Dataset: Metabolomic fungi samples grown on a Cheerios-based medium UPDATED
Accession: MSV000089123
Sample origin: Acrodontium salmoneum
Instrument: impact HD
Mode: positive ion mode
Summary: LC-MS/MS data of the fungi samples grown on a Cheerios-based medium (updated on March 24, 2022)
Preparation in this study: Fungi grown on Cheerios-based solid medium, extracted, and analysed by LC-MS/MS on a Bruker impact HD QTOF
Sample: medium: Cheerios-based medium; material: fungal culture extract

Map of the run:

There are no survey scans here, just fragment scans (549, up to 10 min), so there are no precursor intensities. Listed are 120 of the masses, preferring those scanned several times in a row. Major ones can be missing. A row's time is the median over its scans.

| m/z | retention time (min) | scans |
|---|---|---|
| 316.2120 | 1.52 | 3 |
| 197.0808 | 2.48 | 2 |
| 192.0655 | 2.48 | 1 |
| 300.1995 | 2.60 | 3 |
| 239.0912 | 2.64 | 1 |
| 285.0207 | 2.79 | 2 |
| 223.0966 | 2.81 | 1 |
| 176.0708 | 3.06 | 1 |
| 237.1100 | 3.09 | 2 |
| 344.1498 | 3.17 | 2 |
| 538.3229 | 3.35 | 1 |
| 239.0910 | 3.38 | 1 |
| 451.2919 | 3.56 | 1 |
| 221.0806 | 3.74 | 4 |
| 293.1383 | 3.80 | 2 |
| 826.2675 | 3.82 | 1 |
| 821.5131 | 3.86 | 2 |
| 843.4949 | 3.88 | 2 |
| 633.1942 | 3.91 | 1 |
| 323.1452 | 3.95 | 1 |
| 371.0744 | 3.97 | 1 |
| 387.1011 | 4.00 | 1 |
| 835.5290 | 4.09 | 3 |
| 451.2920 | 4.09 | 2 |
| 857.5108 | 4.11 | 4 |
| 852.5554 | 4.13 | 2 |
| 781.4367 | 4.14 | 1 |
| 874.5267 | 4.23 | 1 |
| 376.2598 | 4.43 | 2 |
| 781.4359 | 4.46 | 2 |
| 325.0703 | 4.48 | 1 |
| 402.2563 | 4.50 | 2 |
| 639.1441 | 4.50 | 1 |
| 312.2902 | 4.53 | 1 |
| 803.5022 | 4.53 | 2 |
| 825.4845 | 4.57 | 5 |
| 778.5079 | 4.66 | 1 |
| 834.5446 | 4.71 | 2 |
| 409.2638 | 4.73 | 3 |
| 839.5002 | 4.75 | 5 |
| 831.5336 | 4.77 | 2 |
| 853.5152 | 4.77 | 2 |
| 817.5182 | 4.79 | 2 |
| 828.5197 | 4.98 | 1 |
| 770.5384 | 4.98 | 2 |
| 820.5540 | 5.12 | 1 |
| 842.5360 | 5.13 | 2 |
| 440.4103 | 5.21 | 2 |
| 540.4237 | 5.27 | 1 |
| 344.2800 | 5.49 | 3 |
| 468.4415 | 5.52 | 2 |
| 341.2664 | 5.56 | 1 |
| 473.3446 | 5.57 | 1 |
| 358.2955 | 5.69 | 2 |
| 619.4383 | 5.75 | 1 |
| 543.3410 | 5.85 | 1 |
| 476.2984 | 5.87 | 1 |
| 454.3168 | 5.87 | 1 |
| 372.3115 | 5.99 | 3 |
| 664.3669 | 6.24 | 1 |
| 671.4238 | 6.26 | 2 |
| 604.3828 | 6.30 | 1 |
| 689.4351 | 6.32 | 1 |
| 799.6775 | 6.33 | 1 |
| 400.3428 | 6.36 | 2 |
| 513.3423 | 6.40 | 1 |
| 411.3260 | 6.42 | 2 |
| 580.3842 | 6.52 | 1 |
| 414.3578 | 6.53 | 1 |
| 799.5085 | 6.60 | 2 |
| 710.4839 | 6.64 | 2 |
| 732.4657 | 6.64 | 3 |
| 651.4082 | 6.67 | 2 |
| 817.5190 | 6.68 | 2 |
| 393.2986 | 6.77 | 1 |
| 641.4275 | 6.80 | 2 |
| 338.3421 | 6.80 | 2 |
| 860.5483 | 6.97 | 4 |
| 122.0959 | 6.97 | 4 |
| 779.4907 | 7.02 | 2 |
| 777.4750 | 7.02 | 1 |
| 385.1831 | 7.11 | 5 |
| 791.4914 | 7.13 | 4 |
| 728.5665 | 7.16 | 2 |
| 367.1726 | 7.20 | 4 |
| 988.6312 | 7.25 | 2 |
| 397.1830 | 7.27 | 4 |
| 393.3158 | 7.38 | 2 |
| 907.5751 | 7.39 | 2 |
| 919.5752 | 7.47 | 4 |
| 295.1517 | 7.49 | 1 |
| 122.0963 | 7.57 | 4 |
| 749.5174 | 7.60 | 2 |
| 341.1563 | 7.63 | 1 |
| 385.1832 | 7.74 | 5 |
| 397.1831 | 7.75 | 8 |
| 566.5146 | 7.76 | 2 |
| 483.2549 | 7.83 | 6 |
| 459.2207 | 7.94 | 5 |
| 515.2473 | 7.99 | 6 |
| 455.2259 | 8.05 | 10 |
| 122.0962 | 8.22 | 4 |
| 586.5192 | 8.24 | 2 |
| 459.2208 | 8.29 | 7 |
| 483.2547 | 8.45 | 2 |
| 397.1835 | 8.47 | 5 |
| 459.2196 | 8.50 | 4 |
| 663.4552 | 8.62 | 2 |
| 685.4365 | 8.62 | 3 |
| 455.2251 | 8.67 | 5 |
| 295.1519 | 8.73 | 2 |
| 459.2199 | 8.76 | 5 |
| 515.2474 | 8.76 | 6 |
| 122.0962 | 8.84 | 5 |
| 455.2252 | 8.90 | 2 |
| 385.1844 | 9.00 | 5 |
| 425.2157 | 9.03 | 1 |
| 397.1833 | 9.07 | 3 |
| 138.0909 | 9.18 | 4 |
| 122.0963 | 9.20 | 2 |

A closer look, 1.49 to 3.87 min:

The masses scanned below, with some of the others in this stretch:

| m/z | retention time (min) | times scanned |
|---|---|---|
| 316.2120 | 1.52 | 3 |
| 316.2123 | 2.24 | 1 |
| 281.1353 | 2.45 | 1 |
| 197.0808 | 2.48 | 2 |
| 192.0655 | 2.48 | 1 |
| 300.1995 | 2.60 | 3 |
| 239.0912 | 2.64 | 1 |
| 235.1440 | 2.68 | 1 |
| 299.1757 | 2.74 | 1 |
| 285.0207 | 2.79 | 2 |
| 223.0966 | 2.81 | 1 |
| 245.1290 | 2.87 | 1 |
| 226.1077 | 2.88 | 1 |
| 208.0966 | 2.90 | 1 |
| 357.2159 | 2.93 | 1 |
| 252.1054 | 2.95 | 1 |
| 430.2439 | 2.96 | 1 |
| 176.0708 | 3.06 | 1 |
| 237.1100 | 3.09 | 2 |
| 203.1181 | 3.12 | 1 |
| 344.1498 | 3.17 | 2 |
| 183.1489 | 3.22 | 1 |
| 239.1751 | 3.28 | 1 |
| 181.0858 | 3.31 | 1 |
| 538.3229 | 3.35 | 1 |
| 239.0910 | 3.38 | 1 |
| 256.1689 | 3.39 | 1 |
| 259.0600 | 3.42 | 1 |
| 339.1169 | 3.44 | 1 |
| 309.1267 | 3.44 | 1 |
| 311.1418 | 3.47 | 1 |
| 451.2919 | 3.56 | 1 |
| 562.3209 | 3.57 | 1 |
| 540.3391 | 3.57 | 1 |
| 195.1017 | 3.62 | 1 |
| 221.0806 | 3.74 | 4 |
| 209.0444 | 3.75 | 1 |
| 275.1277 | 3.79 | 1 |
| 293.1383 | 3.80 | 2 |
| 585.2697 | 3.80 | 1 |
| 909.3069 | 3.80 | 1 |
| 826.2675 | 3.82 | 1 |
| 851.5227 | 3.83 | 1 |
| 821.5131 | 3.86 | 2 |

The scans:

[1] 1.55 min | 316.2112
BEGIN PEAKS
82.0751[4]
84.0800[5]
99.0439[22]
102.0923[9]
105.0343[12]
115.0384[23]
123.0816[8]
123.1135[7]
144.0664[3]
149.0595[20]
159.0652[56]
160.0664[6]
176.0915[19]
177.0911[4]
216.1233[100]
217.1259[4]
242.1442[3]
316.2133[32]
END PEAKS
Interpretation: Likely formula C16H29NO5 ([M+H]+, ion C16H30NO5+).
Assigned peaks: 84.0800: C5H10N+; 99.0439: C5H7O2+; 115.0384: C5H7O3+; 149.0595: C9H9O2+; 159.0652: C7H11O4+; 176.0915: C7H14NO4+; 216.1233: C10H18NO4+; 316.2133: C16H30NO5+ precursor
Structure candidates for C16H29NO5 [M+H]+, most likely first: COC(=O)CCC(=O)OCCN1C(C)(C)CC(O)CC1(C)C 62%; C=C(CC(=O)OC)OOCCN1C(C)(C)CC(O)CC1(C)C 6%; COC(=O)CCC(=O)OCCN1C(C)(C)CCC(O)C1(C)C 3%; something else 29%

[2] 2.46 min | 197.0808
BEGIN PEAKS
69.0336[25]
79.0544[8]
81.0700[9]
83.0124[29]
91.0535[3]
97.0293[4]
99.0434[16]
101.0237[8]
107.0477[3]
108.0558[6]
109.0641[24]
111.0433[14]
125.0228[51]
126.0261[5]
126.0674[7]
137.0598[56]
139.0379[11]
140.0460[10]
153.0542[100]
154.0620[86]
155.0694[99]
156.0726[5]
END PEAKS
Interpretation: Likely formula C10H12O4 ([M+H]+, ion C10H13O4+). Likely class: Pyrans.
Assigned peaks: 69.0336: C4H5O+; 79.0544: C6H7+; 81.0700: C6H9+; 83.0124: C4H3O2+; 99.0434: C5H7O2+ (C5H6O2 lost); 101.0237: C4H5O3+ (C6H8O lost); 109.0641: C7H9O+ (C3H4O3 lost); 111.0433: C6H7O2+ (C4H6O2 lost); 125.0228: C6H5O3+ (C4H8O lost); 139.0379: C7H7O3+ (C3H6O lost); 153.0542: C8H9O3+ (C2H4O lost); 154.0620: C8H10O3+•; 155.0694: C8H11O3+ (C2H2O lost)
Structure candidates for C10H12O4 [M+H]+, most likely first: CC(=O)C(C)c1cc(O)c(C)c(=O)o1 (in silico) 12%; something else 88%

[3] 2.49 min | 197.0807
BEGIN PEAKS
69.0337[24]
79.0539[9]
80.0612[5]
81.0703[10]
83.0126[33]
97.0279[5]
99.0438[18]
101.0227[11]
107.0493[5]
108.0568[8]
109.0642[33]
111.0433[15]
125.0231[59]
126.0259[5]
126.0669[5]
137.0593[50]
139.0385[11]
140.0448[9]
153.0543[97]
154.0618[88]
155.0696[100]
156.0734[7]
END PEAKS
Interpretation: Likely formula C10H12O4 ([M+H]+, ion C10H13O4+).
Assigned peaks: 69.0337: C4H5O+; 79.0539: C6H7+; 81.0703: C6H9+; 83.0126: C4H3O2+; 97.0279: C5H5O2+; 99.0438: C5H7O2+ (C5H6O2 lost); 101.0227: C4H5O3+ (C6H8O lost); 107.0493: C7H7O+ (C3H6O3 lost); 109.0642: C7H9O+ (C3H4O3 lost); 111.0433: C6H7O2+ (C4H6O2 lost); 125.0231: C6H5O3+ (C4H8O lost); 139.0385: C7H7O3+ (C3H6O lost); 153.0543: C8H9O3+ (C2H4O lost); 154.0618: C8H10O3+•; 155.0696: C8H11O3+ (C2H2O lost)
Structure candidates for C10H12O4 [M+H]+, most likely first: CC(=O)C(C)c1cc(O)c(C)c(=O)o1 (in silico) 12%; something else 88%

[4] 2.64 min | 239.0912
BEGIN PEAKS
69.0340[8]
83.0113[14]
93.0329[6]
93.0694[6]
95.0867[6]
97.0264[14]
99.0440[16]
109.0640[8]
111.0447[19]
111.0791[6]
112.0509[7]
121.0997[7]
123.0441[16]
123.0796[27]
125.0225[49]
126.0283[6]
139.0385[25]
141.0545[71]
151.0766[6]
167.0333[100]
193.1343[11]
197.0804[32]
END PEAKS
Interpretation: Likely formula C12H14O5 ([M+H]+, ion C12H15O5+).
Assigned peaks: 69.0340: C4H5O+; 93.0329: C6H5O+; 93.0694: C7H9+; 99.0440: C5H7O2+; 109.0640: C7H9O+; 111.0447: C6H7O2+; 111.0791: C7H11O+; 125.0225: C6H5O3+; 139.0385: C7H7O3+; 141.0545: C7H9O3+ (C5H6O2 lost); 167.0333: C8H7O4+ (C4H8O lost); 197.0804: C10H13O4+ (C2H2O lost)
Structure candidates for C12H14O5 [M+H]+, most likely first: CC(=O)C(C)C(=O)Cc1cc(O)c(C)c(=O)o1 (in silico) 17%; something else 83%

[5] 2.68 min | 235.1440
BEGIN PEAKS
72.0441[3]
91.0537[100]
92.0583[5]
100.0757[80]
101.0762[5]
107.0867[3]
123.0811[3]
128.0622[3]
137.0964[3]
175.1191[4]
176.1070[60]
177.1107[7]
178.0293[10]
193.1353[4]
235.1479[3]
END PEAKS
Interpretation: Likely formula C13H18N2O2 ([M+H]+, ion C13H19N2O2+). Likely class: Benzene and substituted derivatives.
Assigned peaks: 91.0537: C7H7+; 100.0757: C5H10NO+; 176.1070: C11H14NO+ (C2H5NO lost)
Structure candidates for C13H18N2O2 [M+H]+, most likely first: CC(=O)NCCCNC(=O)Cc1ccccc1 (in silico) 24%; something else 76%

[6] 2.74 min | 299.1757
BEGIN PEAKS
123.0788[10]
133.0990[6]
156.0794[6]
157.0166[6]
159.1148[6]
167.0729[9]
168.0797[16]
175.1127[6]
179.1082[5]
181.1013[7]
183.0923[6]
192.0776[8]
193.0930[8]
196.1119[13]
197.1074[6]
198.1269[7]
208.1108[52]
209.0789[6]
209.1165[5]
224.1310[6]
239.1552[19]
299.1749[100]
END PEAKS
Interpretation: Composition C18H23N2O2+; not identified further. Likely class: Ergoline and derivatives.
Assigned peaks: 156.0794: C11H10N+; 167.0729: C12H9N+•; 168.0797: C12H10N+; 181.1013: C14H13+; 196.1119: C14H14N+; 197.1074: C13H13N2+; 198.1269: C14H16N+; 208.1108: C15H14N+ (C3H9NO2 lost); 224.1310: C15H16N2+•; 299.1749: C18H23N2O2+ precursor

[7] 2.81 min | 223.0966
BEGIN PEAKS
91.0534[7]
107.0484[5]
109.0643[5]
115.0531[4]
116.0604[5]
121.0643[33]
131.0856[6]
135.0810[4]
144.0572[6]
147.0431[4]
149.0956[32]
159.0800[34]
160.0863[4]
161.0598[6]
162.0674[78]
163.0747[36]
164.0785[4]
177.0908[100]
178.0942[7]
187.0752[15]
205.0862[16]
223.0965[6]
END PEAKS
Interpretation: Likely formula C12H14O4 ([M+H]+, ion C12H15O4+).
Assigned peaks: 91.0534: C7H7+; 107.0484: C7H7O+; 109.0643: C7H9O+; 121.0643: C8H9O+; 131.0856: C10H11+ (C2H4O4 lost); 147.0431: C9H7O2+ (C3H8O2 lost); 149.0956: C10H13O+ (C2H2O3 lost); 159.0800: C11H11O+ (CH2O2 + H2O lost); 161.0598: C10H9O2+ (C2H6O2 lost); 162.0674: C10H10O2+•; 163.0747: C10H11O2+ (C2H4O2 lost); 177.0908: C11H13O2+ (CH2O2 lost); 187.0752: C12H11O2+ (2 H2O lost); 205.0862: C12H13O3+ (H2O lost); 223.0965: C12H15O4+ precursor

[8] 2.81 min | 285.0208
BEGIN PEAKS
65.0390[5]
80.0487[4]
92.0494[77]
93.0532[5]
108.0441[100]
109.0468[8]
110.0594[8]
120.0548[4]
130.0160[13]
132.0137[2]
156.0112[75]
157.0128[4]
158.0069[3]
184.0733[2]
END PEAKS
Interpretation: Level 2: Sulfachloropyridazine | C10H9ClN4O2S | [M+H]+ | Nc1ccc(S(=O)(=O)Nc2ccc(Cl)nn2)cc1 No standard was run, so an isomer is possible.
Assigned peaks: 65.0390: C5H5+; 80.0487: C5H6N+; 92.0494: C6H6N+; 108.0441: C6H6NO+; 110.0594: C6H8NO+; 120.0548: C6H6N3+; 130.0160: C4H5ClN3+; 156.0112: C6H6NO2S+

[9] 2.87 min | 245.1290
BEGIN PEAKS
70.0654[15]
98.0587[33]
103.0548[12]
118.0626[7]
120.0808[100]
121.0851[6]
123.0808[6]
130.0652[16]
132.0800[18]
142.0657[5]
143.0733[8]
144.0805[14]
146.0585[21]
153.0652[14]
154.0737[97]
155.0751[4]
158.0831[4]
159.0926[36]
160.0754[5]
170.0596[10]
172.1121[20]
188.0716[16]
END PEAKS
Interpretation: [M+H]+ of C14H16N2O2; probably cyclo(L-Phe-D-Pro), O=C1NC(Cc2ccccc2)C(=O)N2CCCC12 or a near isomer. Likely class: Carboxylic acids and derivatives.
Assigned peaks: 70.0654: C4H8N+; 103.0548: C8H7+; 120.0808: C8H10N+; 130.0652: C9H8N+; 132.0800: C9H10N+; 144.0805: C10H10N+; 153.0652: C7H9N2O2+ (C7H8 lost); 154.0737: C7H10N2O2+•; 160.0754: C10H10NO+ (C4H7NO lost); 170.0596: C11H8NO+ (C3H9NO lost); 172.1121: C12H14N+ (C2H3NO2 lost)

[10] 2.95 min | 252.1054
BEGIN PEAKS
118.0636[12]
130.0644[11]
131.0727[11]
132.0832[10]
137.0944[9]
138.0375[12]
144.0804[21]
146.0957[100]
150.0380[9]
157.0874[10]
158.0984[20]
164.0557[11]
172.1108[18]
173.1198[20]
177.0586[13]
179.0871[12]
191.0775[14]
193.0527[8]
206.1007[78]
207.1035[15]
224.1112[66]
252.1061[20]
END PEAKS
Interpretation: Low-mass fragments fit 146.0957 C10H12N+, 144.0804 C10H10N+, 130.0644 C9H8N+.

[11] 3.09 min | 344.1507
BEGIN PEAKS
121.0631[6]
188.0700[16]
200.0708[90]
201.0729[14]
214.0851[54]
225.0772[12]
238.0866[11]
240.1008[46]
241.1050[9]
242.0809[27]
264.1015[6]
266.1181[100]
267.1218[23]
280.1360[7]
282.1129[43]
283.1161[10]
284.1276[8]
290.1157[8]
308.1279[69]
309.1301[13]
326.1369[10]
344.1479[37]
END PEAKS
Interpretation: Likely formula C19H21NO5 ([M+H]+, ion C19H22NO5+).
Assigned peaks: 188.0700: C11H10NO2+; 200.0708: C12H10NO2+; 214.0851: C13H12NO2+; 225.0772: C14H11NO2+•; 240.1008: C15H14NO2+; 242.0809: C14H12NO3+; 264.1015: C17H14NO2+; 284.1276: C17H18NO3+ (C2H4O2 lost); 290.1157: C19H16NO2+ (3 H2O lost); 308.1279: C19H18NO3+ (2 H2O lost); 326.1369: C19H20NO4+ (H2O lost); 344.1479: C19H22NO5+ precursor
Structure candidates for C19H21NO5 [M+H]+, most likely first: Citridone B, CC(O)C1(C)OC(O)C2(C)c3c(ncc(-c4ccccc4)c3O)OC12 21%; something else 79%

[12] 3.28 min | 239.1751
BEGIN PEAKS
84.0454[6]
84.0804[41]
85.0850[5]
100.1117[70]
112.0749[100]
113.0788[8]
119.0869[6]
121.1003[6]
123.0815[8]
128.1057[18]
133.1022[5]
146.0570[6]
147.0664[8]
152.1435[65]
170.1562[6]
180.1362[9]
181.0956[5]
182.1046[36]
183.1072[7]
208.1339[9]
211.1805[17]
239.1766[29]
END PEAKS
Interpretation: Tentative composition C13H23N2O2+.
Assigned peaks: 84.0804: C5H10N+; 100.1117: C6H14N+; 112.0749: C6H10NO+; 121.1003: C9H13+; 128.1057: C7H14NO+; 152.1435: C10H18N+ (C3H5NO2 lost); 182.1046: C9H14N2O2+•; 211.1805: C12H23N2O+ (CO lost); 239.1766: C13H23N2O2+ precursor

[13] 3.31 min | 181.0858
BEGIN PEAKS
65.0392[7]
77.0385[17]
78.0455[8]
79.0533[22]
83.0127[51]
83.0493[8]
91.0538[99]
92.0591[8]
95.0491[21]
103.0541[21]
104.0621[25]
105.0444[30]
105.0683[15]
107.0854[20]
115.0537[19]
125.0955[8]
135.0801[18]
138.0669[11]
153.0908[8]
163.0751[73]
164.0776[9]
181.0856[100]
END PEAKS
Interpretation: Likely formula C10H12O3 ([M+H]+, ion C10H13O3+).
Assigned peaks: 65.0392: C5H5+; 77.0385: C6H5+; 79.0533: C6H7+; 83.0127: C4H3O2+ (C6H10O lost); 83.0493: C5H7O+ (C5H6O2 lost); 91.0538: C7H7+ (C3H6O3 lost); 95.0491: C6H7O+ (C4H6O2 lost); 103.0541: C8H7+ (C2H6O3 lost); 104.0621: C8H8+•; 107.0854: C8H11+ (C2H2O3 lost); 115.0537: C9H7+; 125.0955: C8H13O+ (C2O2 lost); 135.0801: C9H11O+ (CH2O2 lost); 138.0669: C8H10O2+•; 153.0908: C9H13O2+ (CO lost); 163.0751: C10H11O2+ (H2O lost); 181.0856: C10H13O3+ precursor
Structure candidates for C10H12O3 [M+H]+, most likely first: desmethylnectriapyrone, CC=C(C)c1cc(O)c(C)c(=O)o1 21%; 6-ethyl-2,4-dihydroxy-3-methylbenzaldehyde, CCc1cc(O)c(C)c(O)c1C=O 5%; something else 74%

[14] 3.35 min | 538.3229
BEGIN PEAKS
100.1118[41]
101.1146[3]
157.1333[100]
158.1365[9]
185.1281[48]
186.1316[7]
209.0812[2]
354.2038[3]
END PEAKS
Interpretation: Low-mass fragments fit 157.1333 C8H17N2O+, 100.1118 C6H14N+.

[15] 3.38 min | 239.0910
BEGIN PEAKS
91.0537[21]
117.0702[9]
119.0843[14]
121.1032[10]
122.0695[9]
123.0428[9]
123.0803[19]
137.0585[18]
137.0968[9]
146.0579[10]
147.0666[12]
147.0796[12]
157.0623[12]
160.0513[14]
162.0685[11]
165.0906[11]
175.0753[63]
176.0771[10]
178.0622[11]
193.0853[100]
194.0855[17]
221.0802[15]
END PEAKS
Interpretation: Composition C12H15O5+; not identified further.
Assigned peaks: 91.0537: C7H7+; 117.0702: C9H9+; 119.0843: C9H11+; 147.0796: C10H11O+ (C2H4O4 lost); 160.0513: C10H8O2+•; 165.0906: C10H13O2+ (C2H2O3 lost); 175.0753: C11H11O2+ (CH2O2 + H2O lost); 178.0622: C10H10O3+•; 193.0853: C11H13O3+ (CH2O2 lost); 221.0802: C12H13O4+ (H2O lost)

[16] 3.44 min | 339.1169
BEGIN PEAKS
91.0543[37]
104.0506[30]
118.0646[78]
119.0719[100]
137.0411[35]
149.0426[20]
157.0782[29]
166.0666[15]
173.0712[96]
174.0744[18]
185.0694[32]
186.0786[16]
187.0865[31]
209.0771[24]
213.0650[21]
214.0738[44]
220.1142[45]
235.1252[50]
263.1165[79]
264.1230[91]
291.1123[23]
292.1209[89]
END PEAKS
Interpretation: Likely formula C19H18N2O2S ([M+H]+, ion C19H19N2O2S+).
Assigned peaks: 91.0543: C7H7+; 118.0646: C8H8N+; 119.0719: C8H9N+•; 137.0411: C8H9S+; 157.0782: C7H13N2S+; 173.0712: C10H9N2O+; 186.0786: C11H10N2O+•; 187.0865: C11H11N2O+; 213.0650: C12H9N2O2+; 214.0738: C12H10N2O2+•; 263.1165: C17H15N2O+ (C2H4OS lost); 291.1123: C18H15N2O2+ (CH4S lost)
Structure candidates for C19H18N2O2S [M+H]+, most likely first: Emethacin A, CSC1(Cc2ccccc2)N=C(O)C(=Cc2ccccc2)N=C1O 21%; CSN1C(=O)C(=Cc2ccccc2)NC(=O)C1Cc1ccccc1 (in silico) 4%; something else 75%

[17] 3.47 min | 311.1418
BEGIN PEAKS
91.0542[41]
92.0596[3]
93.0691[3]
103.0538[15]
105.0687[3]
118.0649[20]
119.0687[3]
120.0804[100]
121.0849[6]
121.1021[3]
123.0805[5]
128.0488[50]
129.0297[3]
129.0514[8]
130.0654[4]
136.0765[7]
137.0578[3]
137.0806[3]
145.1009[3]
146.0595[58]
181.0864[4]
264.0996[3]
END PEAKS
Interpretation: Low-mass fragments fit 120.0804 C8H10N+, 118.0649 C8H8N+, 103.0538 C8H7+, 91.0542 C7H7+.

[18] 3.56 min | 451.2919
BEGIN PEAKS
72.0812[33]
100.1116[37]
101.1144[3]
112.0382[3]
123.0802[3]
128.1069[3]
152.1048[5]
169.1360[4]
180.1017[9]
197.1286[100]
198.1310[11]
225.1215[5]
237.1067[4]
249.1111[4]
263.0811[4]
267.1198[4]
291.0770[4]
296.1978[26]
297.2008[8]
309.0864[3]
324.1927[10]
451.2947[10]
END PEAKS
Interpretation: Composition C23H39N4O5+; not identified further.
Assigned peaks: 72.0812: C4H10N+; 100.1116: C6H14N+; 180.1017: C10H14NO2+; 197.1286: C10H17N2O2+; 296.1978: C17H28O4+•; 451.2947: C23H39N4O5+ precursor

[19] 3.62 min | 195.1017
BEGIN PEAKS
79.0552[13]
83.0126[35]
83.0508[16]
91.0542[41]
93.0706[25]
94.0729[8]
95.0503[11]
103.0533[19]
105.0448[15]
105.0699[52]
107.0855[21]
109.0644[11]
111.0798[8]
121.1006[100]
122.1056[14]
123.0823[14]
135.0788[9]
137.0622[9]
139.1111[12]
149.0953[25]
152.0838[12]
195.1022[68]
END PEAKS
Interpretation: Composition C11H15O3+; not identified further.
Assigned peaks: 83.0126: C4H3O2+; 91.0542: C7H7+; 93.0706: C7H9+; 103.0533: C8H7+ (C3H8O3 lost); 105.0699: C8H9+ (C3H6O3 lost); 107.0855: C8H11+ (C3H4O3 lost); 109.0644: C7H9O+ (C4H6O2 lost); 111.0798: C7H11O+ (C4H4O2 lost); 121.1006: C9H13+ (C2H2O3 lost); 139.1111: C9H15O+ (C2O2 lost); 149.0953: C10H13O+ (CH2O2 lost); 195.1022: C11H15O3+ precursor

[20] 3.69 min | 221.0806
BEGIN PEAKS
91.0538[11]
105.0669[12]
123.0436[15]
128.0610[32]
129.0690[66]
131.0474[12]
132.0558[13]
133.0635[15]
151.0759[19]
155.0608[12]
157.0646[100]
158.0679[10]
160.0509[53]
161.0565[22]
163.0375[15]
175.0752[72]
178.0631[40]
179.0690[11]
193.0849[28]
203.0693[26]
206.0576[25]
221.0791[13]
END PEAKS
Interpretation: Likely formula C12H12O4 ([M+H]+, ion C12H13O4+).
Assigned peaks: 91.0538: C7H7+; 128.0610: C10H8+•; 129.0690: C10H9+ (C2H4O4 lost); 132.0558: C9H8O+•; 133.0635: C9H9O+ (C3H4O3 lost); 157.0646: C11H9O+ (CH2O2 + H2O lost); 160.0509: C10H8O2+•; 175.0752: C11H11O2+ (CH2O2 lost); 193.0849: C11H13O3+ (CO lost); 203.0693: C12H11O3+ (H2O lost); 206.0576: C11H10O4+•; 221.0791: C12H13O4+ precursor

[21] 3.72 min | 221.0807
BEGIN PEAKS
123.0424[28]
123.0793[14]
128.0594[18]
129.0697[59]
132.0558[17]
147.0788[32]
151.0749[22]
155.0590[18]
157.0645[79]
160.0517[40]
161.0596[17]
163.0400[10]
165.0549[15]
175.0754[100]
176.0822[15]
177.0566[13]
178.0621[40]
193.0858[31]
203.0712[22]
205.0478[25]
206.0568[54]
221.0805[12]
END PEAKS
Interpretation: Likely formula C12H12O4 ([M+H]+, ion C12H13O4+).
Assigned peaks: 129.0697: C10H9+ (C2H4O4 lost); 132.0558: C9H8O+•; 151.0749: C9H11O2+ (C3H2O2 lost); 157.0645: C11H9O+ (CH2O2 + H2O lost); 160.0517: C10H8O2+•; 161.0596: C10H9O2+ (C2H4O2 lost); 165.0549: C9H9O3+ (C3H4O lost); 175.0754: C11H11O2+ (CH2O2 lost); 176.0822: C11H12O2+•; 178.0621: C10H10O3+•; 193.0858: C11H13O3+ (CO lost); 206.0568: C11H10O4+•; 221.0805: C12H13O4+ precursor

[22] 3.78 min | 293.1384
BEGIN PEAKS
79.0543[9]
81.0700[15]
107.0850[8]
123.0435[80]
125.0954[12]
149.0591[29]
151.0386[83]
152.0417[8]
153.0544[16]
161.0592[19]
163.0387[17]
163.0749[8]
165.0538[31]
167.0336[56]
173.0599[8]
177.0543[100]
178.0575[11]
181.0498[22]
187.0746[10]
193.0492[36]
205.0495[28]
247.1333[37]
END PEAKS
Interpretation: [M+H]+, C16H20O5, CC1CCCCCC(=O)c2c(O)cc(O)cc2CC(=O)O1, curvularin [level 2].
Assigned peaks: 79.0543: C6H7+; 81.0700: C6H9+; 107.0850: C8H11+; 125.0954: C8H13O+; 149.0591: C9H9O2+; 151.0386: C8H7O3+; 153.0544: C8H9O3+; 161.0592: C10H9O2+; 163.0387: C9H7O3+; 165.0538: C9H9O3+; 167.0336: C8H7O4+; 173.0599: C11H9O2+; 177.0543: C10H9O3+; 181.0498: C9H9O4+; 187.0746: C12H11O2+; 193.0492: C10H9O4+; 205.0495: C11H9O4+ (C5H12O lost)

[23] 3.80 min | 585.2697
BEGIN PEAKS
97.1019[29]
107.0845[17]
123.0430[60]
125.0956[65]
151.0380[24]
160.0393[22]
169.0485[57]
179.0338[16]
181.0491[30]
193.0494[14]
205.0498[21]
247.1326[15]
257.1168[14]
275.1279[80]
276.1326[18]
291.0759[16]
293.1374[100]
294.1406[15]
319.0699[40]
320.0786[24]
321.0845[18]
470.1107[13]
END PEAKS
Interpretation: Elutes with scan 22, and the two masses fit one molecule, C16H20O5, as [M+H]+ there and [2M+H]+ here. The ion is then C32H41O10+.
Assigned peaks: 97.1019: C7H13+; 107.0845: C8H11+; 125.0956: C8H13O+; 151.0380: C8H7O3+; 169.0485: C8H9O4+; 179.0338: C9H7O4+; 181.0491: C9H9O4+; 193.0494: C10H9O4+; 205.0498: C11H9O4+; 247.1326: C15H19O3+; 257.1168: C16H17O3+; 275.1279: C16H19O4+; 293.1374: C16H21O5+

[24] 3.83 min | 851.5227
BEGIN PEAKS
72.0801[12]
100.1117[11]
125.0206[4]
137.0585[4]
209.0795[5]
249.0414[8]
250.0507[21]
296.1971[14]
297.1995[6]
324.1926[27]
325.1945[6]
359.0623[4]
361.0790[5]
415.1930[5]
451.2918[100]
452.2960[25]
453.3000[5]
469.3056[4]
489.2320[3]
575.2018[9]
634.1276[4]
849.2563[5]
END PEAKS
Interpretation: Low-mass fragments fit 100.1117 C6H14N+, 72.0801 C4H10N+.

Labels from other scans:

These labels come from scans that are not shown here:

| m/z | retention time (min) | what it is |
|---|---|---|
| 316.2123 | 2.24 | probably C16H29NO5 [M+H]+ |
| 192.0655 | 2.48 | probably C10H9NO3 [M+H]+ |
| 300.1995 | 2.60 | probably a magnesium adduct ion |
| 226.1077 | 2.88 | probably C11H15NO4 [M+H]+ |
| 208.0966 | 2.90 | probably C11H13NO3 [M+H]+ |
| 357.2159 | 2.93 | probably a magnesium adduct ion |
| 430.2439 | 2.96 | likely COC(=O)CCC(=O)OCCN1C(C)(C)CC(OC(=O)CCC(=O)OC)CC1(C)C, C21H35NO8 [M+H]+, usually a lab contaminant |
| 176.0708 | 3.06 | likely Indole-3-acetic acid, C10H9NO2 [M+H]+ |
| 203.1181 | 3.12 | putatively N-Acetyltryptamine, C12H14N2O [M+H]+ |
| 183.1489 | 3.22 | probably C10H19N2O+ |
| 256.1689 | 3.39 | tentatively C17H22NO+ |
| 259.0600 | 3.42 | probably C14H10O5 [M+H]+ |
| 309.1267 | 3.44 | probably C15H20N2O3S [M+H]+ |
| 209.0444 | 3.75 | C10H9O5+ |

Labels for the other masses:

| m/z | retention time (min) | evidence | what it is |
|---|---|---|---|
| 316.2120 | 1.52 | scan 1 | probably C16H29NO5 [M+H]+ |
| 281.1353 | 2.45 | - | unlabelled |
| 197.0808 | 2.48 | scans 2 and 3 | probably C10H12O4 [M+H]+ |
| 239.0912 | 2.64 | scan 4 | probably C12H14O5 [M+H]+ |
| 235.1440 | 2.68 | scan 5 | probably C13H18N2O2 [M+H]+ |
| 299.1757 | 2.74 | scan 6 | C18H23N2O2+ |
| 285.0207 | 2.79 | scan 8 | putatively Sulfachloropyridazine, C10H9ClN4O2S [M+H]+, often an added standard |
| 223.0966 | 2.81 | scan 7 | probably C12H14O4 [M+H]+ |
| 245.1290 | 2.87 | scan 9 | likely cyclo(L-Phe-D-Pro) or an isomer, C14H16N2O2 [M+H]+ |
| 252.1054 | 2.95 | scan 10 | unlabelled |
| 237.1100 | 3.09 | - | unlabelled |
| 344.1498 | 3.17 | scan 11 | probably C19H21NO5 [M+H]+ |
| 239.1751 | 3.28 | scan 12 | tentatively C13H23N2O2+ |
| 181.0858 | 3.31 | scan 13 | probably C10H12O3 [M+H]+ |
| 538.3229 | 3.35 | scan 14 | unlabelled |
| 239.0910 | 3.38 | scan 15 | C12H15O5+ |
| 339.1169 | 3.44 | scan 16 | probably C19H18N2O2S [M+H]+ |
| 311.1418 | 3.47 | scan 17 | unlabelled |
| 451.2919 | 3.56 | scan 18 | C23H39N4O5+ |
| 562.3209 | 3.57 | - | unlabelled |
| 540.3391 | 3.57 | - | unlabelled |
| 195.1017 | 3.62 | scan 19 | C11H15O3+ |
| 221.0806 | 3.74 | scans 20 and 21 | probably C12H12O4 [M+H]+ |
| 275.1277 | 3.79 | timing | probably [M+H-H2O]+ of the molecule that gives 293.1383 (putatively curvularin) |
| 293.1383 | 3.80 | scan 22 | putatively curvularin, C16H20O5 [M+H]+ |
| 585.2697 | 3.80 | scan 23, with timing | probably [2M+H]+ of the molecule that gives 293.1383 (putatively curvularin) |
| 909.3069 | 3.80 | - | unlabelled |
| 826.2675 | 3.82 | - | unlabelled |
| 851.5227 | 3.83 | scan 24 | unlabelled |
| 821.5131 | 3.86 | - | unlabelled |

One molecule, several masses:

- At 3.80 min, 3 masses probably come from one molecule, putatively curvularin (C16H20O5): 293.1383 [M+H]+, 275.1277 [M+H-H2O]+ and 585.2697 [2M+H]+.